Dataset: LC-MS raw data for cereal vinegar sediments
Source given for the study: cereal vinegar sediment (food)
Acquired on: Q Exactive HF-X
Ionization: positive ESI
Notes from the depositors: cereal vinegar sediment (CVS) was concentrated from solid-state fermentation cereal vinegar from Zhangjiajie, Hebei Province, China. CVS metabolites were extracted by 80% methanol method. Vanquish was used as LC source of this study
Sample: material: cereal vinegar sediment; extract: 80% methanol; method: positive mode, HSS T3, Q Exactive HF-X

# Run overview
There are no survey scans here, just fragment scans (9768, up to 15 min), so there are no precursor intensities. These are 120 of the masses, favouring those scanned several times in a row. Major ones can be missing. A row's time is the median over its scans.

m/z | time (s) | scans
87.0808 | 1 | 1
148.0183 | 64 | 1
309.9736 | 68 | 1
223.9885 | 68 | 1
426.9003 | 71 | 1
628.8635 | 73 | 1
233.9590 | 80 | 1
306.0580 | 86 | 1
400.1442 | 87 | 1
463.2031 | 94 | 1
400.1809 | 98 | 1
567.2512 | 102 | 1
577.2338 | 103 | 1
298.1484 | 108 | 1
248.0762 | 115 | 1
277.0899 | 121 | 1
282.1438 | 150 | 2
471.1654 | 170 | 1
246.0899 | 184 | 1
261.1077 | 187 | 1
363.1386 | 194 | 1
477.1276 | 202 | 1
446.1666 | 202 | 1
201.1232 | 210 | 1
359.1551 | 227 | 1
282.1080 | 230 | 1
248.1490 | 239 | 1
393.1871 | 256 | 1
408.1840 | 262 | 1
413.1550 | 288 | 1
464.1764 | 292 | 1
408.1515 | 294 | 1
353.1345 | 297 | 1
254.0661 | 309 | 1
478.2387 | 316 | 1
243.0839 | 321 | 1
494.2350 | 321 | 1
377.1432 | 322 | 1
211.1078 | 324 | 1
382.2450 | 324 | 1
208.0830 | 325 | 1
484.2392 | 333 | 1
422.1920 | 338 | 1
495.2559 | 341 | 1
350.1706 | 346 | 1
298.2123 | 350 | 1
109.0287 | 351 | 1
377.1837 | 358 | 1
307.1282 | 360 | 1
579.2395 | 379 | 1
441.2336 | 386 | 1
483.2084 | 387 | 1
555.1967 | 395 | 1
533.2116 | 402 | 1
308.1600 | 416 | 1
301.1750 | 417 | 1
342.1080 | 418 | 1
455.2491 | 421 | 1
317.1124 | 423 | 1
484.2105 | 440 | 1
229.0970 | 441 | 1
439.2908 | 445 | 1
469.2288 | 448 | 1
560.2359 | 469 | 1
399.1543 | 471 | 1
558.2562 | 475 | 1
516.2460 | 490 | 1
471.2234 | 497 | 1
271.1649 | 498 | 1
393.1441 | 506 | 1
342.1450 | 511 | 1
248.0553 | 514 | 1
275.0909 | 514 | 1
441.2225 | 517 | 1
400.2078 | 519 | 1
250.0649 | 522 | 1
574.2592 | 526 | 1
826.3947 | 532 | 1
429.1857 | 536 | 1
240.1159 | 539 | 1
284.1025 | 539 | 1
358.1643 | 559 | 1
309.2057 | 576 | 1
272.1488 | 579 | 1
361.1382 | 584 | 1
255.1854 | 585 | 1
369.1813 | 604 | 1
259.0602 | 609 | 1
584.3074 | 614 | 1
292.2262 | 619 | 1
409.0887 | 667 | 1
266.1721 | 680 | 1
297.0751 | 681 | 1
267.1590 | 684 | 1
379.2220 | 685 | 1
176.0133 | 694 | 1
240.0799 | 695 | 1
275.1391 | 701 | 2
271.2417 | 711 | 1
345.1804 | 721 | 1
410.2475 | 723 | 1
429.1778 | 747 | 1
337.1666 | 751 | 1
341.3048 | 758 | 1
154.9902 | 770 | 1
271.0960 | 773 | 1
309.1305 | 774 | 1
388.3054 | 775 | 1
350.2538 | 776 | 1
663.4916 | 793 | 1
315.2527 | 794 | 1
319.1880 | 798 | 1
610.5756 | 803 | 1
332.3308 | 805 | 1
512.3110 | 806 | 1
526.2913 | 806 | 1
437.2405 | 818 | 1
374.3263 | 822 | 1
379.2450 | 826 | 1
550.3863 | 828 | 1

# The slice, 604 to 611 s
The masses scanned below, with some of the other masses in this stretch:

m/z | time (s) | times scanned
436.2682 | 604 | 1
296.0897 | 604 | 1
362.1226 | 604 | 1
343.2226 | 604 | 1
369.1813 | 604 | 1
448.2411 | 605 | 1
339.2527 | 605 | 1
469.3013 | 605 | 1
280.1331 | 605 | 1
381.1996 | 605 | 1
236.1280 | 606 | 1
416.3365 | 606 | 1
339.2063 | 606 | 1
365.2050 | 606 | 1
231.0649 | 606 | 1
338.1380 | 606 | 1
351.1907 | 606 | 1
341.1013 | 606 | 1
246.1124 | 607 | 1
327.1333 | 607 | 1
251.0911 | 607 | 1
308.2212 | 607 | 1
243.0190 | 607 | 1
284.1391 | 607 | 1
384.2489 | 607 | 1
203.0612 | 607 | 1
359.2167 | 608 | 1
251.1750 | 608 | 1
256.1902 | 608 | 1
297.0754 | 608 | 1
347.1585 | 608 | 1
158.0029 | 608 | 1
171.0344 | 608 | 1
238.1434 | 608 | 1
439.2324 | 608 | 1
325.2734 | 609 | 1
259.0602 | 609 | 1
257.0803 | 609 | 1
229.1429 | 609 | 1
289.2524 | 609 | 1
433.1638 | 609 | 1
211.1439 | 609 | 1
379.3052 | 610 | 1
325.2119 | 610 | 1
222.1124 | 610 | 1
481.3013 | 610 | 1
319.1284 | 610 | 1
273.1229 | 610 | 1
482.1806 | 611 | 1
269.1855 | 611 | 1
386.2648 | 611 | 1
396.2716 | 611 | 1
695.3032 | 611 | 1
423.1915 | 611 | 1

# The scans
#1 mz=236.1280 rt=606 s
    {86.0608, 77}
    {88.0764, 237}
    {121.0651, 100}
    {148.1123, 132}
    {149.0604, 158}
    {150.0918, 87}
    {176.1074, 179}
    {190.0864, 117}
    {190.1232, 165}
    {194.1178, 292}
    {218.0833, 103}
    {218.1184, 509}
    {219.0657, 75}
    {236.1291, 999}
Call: The ion is C13H18NO3+.
Annotated peaks: 86.0608 C4H8NO+; 88.0764 C4H10NO+; 121.0651 C8H9O+; 148.1123 C10H14N+; 149.0604 C9H9O2+; 150.0918 C9H12NO+; 176.1074 C11H14NO+; 190.0864 C11H12NO2+; 190.1232 C12H16NO+; 194.1178 C11H16NO2+; 218.1184 C13H16NO2+; 236.1291 C13H18NO3+ precursor

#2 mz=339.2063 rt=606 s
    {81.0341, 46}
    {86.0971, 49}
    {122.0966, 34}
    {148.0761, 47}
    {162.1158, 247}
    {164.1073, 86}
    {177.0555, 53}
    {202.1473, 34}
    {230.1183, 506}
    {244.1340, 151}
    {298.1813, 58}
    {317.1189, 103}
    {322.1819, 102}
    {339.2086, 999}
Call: Ion formula probably C21H27N2O2+.
Annotated peaks: 81.0341 C5H5O+; 86.0971 C5H12N+; 122.0966 C8H12N+; 148.0761 C9H10NO+; 162.1158 C10H14N2+•; 164.1073 C10H14NO+; 230.1183 C14H16NO2+; 244.1340 C15H18NO2+; 298.1813 C19H24NO2+; 322.1819 C21H24NO2+; 339.2086 C21H27N2O2+ precursor

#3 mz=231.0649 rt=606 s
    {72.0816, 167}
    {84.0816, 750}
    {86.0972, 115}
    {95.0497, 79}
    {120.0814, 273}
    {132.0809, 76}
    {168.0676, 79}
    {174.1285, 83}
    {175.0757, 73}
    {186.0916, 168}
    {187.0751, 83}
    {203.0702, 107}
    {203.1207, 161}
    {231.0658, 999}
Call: Losses from the precursor: CO to 203.0702, CO2 to 187.0751. Low-mass fragments fit 95.0497 C6H7O+, 86.0972 C5H12N+, 84.0816 C5H10N+, 72.0816 C4H10N+. Commonly read as 86.0972 (leucine or isoleucine immonium), 84.0816 (lysine or pipecolate immonium), though other structures fit.

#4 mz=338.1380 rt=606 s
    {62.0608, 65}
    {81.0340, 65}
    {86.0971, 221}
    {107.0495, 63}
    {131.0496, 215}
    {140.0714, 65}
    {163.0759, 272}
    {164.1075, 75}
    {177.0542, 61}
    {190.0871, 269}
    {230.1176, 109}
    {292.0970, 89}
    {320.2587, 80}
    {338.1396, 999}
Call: Ranked ion formulas (unconfirmed): C12H24N3O6S+, score 0.12. Losses from the precursor: C2H6O to 292.0970. Low-mass fragments fit 164.1075 C10H14NO+, 140.0714 C7H10NO2+, 107.0495 C7H7O+, 86.0971 C5H12N+, 81.0340 C5H5O+, 62.0608 C2H8NO+. Commonly read as 86.0971 (leucine or isoleucine immonium), though other structures fit.

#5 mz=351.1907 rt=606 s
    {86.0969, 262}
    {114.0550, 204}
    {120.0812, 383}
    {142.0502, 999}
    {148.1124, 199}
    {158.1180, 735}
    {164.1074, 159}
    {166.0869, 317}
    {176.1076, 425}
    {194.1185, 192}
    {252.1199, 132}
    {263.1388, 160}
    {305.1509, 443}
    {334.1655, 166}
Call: C18H27N2O5+; most likely C18H26N2O5 as [M+H]+. No structure assigned.
Annotated peaks: 86.0969 C5H12N+; 114.0550 C5H8NO2+; 120.0812 C8H10N+; 142.0502 C6H8NO3+; 148.1124 C10H14N+; 158.1180 C8H16NO2+; 164.1074 C10H14NO+; 166.0869 C9H12NO2+; 176.1076 C11H14NO+; 194.1185 C11H16NO2+; 305.1509 C16H21N2O4+; 334.1655 C18H24NO5+

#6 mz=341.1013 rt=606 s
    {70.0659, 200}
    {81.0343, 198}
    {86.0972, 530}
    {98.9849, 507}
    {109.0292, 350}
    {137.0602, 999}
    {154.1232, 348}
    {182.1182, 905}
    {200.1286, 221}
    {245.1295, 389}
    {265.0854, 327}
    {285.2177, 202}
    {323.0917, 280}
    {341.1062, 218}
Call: Losses from the precursor: H2O to 323.0917. Low-mass fragments fit 154.1232 C9H16NO+, 109.0292 C6H5O2+, 86.0972 C5H12N+, 81.0343 C5H5O+, 70.0659 C4H8N+. Commonly read as 86.0972 (leucine or isoleucine immonium), 70.0659 (proline immonium), though other structures fit.

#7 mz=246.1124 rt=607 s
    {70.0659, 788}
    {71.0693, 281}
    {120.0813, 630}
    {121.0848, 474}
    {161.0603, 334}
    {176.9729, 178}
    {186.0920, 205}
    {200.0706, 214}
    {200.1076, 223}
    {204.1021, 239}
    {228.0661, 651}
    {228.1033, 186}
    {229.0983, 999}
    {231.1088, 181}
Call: The ion is C14H16NO3+.
Annotated peaks: 70.0659 C4H8N+; 120.0813 C8H10N+; 161.0603 C10H9O2+; 186.0920 C12H12NO+; 200.0706 C12H10NO2+; 200.1076 C13H14NO+; 204.1021 C12H14NO2+; 228.1033 C14H14NO2+

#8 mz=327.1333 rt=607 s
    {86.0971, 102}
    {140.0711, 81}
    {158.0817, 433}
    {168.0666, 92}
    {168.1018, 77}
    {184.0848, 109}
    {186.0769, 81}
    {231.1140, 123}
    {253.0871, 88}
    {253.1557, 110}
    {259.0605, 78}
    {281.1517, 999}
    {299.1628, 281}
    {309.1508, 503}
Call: Ion formula probably C18H19N2O4+. This ion alone may not settle the call. Some main peaks are unassigned, so the spectrum may be mixed.

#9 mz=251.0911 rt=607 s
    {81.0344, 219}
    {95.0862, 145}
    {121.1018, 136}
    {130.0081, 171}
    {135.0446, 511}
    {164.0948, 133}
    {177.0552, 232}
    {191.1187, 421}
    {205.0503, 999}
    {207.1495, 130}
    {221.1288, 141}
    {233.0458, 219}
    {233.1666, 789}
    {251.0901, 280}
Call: The ion is C13H15O5+.
Annotated peaks: 81.0344 C5H5O+; 95.0862 C7H11+; 121.1018 C9H13+; 135.0446 C8H7O2+; 177.0552 C10H9O3+; 205.0503 C11H9O4+; 251.0901 C13H15O5+ precursor

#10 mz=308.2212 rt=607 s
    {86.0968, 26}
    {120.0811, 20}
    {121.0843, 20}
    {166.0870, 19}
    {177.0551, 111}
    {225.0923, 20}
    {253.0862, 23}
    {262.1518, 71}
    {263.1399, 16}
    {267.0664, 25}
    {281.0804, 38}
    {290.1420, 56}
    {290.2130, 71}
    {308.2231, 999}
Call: Losses from the precursor: H2O to 290.2130. Low-mass fragments fit 166.0870 C9H12NO2+, 120.0811 C8H10N+, 86.0968 C5H12N+. Commonly read as 120.0811 (phenylalanine immonium), 86.0968 (leucine or isoleucine immonium), though other structures fit.

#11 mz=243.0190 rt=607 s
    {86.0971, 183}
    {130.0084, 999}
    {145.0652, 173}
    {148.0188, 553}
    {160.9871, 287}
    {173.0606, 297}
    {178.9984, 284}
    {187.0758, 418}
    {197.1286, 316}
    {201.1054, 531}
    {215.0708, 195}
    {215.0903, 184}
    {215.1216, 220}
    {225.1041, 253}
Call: Not annotated.

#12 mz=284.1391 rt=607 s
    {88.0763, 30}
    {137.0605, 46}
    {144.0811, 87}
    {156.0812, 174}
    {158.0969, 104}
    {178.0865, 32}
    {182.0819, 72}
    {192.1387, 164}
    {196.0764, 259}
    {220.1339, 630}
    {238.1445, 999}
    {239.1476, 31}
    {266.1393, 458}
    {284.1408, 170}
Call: Ion formula probably C16H18N3O2+.

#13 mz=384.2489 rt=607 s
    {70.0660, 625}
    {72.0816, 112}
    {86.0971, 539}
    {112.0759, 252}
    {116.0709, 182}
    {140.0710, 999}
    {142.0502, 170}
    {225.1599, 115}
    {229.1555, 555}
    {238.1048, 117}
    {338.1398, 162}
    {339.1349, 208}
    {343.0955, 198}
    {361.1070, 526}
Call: C19H34N3O5+; most likely C19H33N3O5 as [M+H]+. No structure assigned.
Annotated peaks: 70.0660 C4H8N+; 72.0816 C4H10N+; 86.0971 C5H12N+; 112.0759 C6H10NO+; 116.0709 C5H10NO2+; 140.0710 C7H10NO2+; 142.0502 C6H8NO3+; 225.1599 C12H21N2O2+; 229.1555 C11H21N2O3+

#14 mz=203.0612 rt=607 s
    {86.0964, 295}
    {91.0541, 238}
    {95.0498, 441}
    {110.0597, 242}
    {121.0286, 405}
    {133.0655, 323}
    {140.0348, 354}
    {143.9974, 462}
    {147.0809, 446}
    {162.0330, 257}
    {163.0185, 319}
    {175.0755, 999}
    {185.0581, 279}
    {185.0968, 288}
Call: Low-mass fragments fit 91.0541 C7H7+. Commonly read as 91.0541 (benzyl or tropylium), though other structures fit.

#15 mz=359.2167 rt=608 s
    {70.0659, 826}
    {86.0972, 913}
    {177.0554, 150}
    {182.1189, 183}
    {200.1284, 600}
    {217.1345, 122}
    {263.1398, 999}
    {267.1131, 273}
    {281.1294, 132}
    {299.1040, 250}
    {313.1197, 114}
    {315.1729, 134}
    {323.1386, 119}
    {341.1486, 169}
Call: Ranked ion formulas (unconfirmed): C17H31N2O6+, score 0.16. Low-mass fragments fit 86.0972 C5H12N+, 70.0659 C4H8N+. Commonly read as 86.0972 (leucine or isoleucine immonium), 70.0659 (proline immonium), though other structures fit.

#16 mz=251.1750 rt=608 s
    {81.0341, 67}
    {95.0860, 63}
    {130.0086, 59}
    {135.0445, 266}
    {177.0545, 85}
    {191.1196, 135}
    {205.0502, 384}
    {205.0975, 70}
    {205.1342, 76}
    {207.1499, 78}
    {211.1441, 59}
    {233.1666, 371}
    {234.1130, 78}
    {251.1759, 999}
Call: Losses from the precursor: H2O to 233.1666, C2H6O to 205.1342. Low-mass fragments fit 95.0860 C7H11+, 81.0341 C5H5O+.

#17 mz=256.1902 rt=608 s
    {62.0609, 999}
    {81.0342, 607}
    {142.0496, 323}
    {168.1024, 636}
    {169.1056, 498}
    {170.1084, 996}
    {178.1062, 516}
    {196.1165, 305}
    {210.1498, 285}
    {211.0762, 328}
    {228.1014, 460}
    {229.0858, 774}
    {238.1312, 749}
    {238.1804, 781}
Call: Ion formula probably C14H26NO3+.

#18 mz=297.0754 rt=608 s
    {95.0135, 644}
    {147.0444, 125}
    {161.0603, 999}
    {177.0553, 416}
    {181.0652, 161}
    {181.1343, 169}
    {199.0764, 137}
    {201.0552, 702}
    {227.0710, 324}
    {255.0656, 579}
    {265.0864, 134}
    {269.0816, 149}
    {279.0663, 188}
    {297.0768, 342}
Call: The ion is C17H13O5+.
Annotated peaks: 95.0135 C5H3O2+; 147.0444 C9H7O2+; 161.0603 C10H9O2+; 177.0553 C10H9O3+; 181.0652 C13H9O+; 199.0764 C13H11O2+; 201.0552 C12H9O3+; 227.0710 C14H11O3+; 255.0656 C15H11O4+; 269.0816 C16H13O4+; 279.0663 C17H11O4+; 297.0768 C17H13O5+ precursor

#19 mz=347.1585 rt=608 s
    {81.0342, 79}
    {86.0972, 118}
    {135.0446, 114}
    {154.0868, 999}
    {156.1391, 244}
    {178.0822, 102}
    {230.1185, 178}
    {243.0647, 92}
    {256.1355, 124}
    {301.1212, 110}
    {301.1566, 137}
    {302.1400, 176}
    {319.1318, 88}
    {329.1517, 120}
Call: The ion is C18H23N2O5+.
Annotated peaks: 81.0342 C5H5O+; 86.0972 C5H12N+; 135.0446 C8H7O2+; 154.0868 C8H12NO2+; 156.1391 C9H18NO+; 230.1185 C14H16NO2+; 301.1566 C17H21N2O3+; 302.1400 C17H20NO4+; 329.1517 C18H21N2O4+

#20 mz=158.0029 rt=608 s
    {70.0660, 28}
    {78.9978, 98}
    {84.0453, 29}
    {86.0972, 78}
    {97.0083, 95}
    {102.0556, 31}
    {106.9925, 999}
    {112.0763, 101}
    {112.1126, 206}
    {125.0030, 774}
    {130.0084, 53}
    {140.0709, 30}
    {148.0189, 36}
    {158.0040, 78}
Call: Unknown.

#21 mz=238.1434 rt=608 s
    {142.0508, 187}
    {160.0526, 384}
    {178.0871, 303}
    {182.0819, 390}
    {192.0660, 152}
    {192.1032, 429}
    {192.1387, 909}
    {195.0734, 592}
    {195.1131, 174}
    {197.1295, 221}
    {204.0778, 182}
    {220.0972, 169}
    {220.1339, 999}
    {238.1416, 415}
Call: C13H20NO3+; most likely C13H19NO3 as [M+H]+. No structure assigned.
Annotated peaks: 142.0508 C6H8NO3+; 160.0526 C10H8O2+•; 178.0871 C10H12NO2+; 182.0819 C9H12NO3+; 192.1032 C11H14NO2+; 192.1387 C12H18NO+; 220.1339 C13H18NO2+

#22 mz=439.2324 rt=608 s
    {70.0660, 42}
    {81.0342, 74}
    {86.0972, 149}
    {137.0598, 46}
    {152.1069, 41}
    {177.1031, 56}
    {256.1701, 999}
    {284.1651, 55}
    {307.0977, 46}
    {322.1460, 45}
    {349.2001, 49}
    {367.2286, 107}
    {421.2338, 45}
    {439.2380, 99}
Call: Low-mass fragments fit 86.0972 C5H12N+, 81.0342 C5H5O+.

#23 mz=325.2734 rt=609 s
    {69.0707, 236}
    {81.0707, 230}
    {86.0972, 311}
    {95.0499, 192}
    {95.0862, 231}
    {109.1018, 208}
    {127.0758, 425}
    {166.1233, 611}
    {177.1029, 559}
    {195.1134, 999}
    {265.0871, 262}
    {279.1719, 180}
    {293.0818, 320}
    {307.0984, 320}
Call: Low-mass fragments fit 127.0758 C7H11O2+, 109.1018 C8H13+, 95.0862 C7H11+, 95.0499 C6H7O+, 86.0972 C5H12N+, 81.0707 C6H9+, 69.0707 C5H9+. Commonly read as 86.0972 (leucine or isoleucine immonium), though other structures fit.

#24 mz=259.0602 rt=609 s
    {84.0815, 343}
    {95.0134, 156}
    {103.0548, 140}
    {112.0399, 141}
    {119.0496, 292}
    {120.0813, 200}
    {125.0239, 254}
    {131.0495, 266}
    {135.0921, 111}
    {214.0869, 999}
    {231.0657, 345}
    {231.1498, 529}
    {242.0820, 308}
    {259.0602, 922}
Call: Losses from the precursor: CO to 231.0657. Low-mass fragments fit 125.0239 C6H5O3+, 112.0399 C5H6NO2+, 103.0548 C8H7+, 95.0134 C5H3O2+, 84.0815 C5H10N+. Commonly read as 84.0815 (lysine or pipecolate immonium), though other structures fit.

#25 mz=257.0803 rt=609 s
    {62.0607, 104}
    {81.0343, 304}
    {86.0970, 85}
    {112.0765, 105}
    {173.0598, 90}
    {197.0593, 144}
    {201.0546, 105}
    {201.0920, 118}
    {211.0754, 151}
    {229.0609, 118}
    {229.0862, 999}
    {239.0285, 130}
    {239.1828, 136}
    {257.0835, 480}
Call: The ion is C15H13O4+.
Annotated peaks: 81.0343 C5H5O+; 173.0598 C11H9O2+; 201.0546 C12H9O3+; 201.0920 C13H13O2+; 211.0754 C14H11O2+; 229.0862 C14H13O3+; 257.0835 C15H13O4+ precursor

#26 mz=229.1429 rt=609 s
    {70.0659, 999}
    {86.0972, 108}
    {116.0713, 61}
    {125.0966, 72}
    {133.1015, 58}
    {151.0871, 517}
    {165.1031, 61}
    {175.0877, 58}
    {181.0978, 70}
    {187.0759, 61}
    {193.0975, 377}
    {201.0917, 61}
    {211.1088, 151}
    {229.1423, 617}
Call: Low-mass fragments fit 125.0966 C8H13O+, 86.0972 C5H12N+, 70.0659 C4H8N+. Commonly read as 70.0659 (proline immonium), though other structures fit.

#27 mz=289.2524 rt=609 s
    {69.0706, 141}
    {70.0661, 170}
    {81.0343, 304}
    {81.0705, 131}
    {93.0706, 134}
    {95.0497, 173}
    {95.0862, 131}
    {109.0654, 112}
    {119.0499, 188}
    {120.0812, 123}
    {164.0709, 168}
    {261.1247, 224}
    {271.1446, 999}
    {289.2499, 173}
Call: Low-mass fragments fit 109.0654 C7H9O+, 95.0862 C7H11+, 95.0497 C6H7O+, 93.0706 C7H9+, 81.0705 C6H9+, 81.0343 C5H5O+, 69.0706 C5H9+.

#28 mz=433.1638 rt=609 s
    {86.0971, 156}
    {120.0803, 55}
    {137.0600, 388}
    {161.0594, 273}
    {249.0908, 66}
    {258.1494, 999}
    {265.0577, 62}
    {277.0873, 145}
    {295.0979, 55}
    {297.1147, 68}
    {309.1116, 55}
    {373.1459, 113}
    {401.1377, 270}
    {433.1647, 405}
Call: Low-mass fragments fit 86.0971 C5H12N+. Commonly read as 86.0971 (leucine or isoleucine immonium), though other structures fit.

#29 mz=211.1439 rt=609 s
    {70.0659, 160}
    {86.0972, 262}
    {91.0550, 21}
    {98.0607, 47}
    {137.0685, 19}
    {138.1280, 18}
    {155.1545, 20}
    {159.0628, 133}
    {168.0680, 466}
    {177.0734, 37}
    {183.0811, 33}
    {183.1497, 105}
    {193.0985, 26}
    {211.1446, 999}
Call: The ion is C11H19N2O2+.

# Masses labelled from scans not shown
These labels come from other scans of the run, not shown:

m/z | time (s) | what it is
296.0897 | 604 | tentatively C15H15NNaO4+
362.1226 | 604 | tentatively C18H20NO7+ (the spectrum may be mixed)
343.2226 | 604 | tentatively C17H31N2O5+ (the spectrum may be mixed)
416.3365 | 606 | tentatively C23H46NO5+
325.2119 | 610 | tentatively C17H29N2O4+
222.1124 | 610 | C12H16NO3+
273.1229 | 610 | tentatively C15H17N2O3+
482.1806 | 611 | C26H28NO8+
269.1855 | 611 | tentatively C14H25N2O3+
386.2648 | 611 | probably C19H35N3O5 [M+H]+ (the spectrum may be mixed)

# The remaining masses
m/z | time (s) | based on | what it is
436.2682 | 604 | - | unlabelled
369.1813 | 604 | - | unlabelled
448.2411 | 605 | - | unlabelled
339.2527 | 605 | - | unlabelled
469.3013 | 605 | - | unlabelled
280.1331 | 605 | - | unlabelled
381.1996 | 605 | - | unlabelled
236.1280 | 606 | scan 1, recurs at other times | C13H18NO3+ (perhaps background, or a peak's tail)
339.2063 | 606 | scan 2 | tentatively C21H27N2O2+
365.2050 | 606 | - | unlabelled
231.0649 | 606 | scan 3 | unlabelled
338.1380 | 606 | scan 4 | unlabelled
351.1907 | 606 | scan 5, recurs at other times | probably C18H26N2O5 [M+H]+ (perhaps background, or a peak's tail)
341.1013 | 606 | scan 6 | unlabelled
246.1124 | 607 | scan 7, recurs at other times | C14H16NO3+ (perhaps background, or a peak's tail)
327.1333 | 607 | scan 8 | tentatively C18H19N2O4+ (the spectrum may be mixed)
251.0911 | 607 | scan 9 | C13H15O5+
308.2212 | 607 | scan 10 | unlabelled
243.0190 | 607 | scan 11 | unlabelled
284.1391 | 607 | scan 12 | tentatively C16H18N3O2+
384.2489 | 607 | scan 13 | probably C19H33N3O5 [M+H]+
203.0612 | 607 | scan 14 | unlabelled
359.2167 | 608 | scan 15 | unlabelled
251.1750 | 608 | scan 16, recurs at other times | unlabelled (perhaps background, or a peak's tail)
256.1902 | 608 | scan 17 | tentatively C14H26NO3+
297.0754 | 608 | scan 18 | C17H13O5+
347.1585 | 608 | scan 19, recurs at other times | C18H23N2O5+ (perhaps background, or a peak's tail)
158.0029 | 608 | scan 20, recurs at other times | unlabelled (perhaps background, or a peak's tail)
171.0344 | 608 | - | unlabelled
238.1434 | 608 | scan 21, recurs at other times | probably C13H19NO3 [M+H]+ (perhaps background, or a peak's tail)
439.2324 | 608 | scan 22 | unlabelled
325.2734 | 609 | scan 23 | unlabelled
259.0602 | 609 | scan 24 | unlabelled
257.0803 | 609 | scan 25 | C15H13O4+
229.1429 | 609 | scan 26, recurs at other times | unlabelled (perhaps background, or a peak's tail)
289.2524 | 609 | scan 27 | unlabelled
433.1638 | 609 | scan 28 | unlabelled
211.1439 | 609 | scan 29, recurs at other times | probably C11H19N2O2+ (perhaps background, or a peak's tail)
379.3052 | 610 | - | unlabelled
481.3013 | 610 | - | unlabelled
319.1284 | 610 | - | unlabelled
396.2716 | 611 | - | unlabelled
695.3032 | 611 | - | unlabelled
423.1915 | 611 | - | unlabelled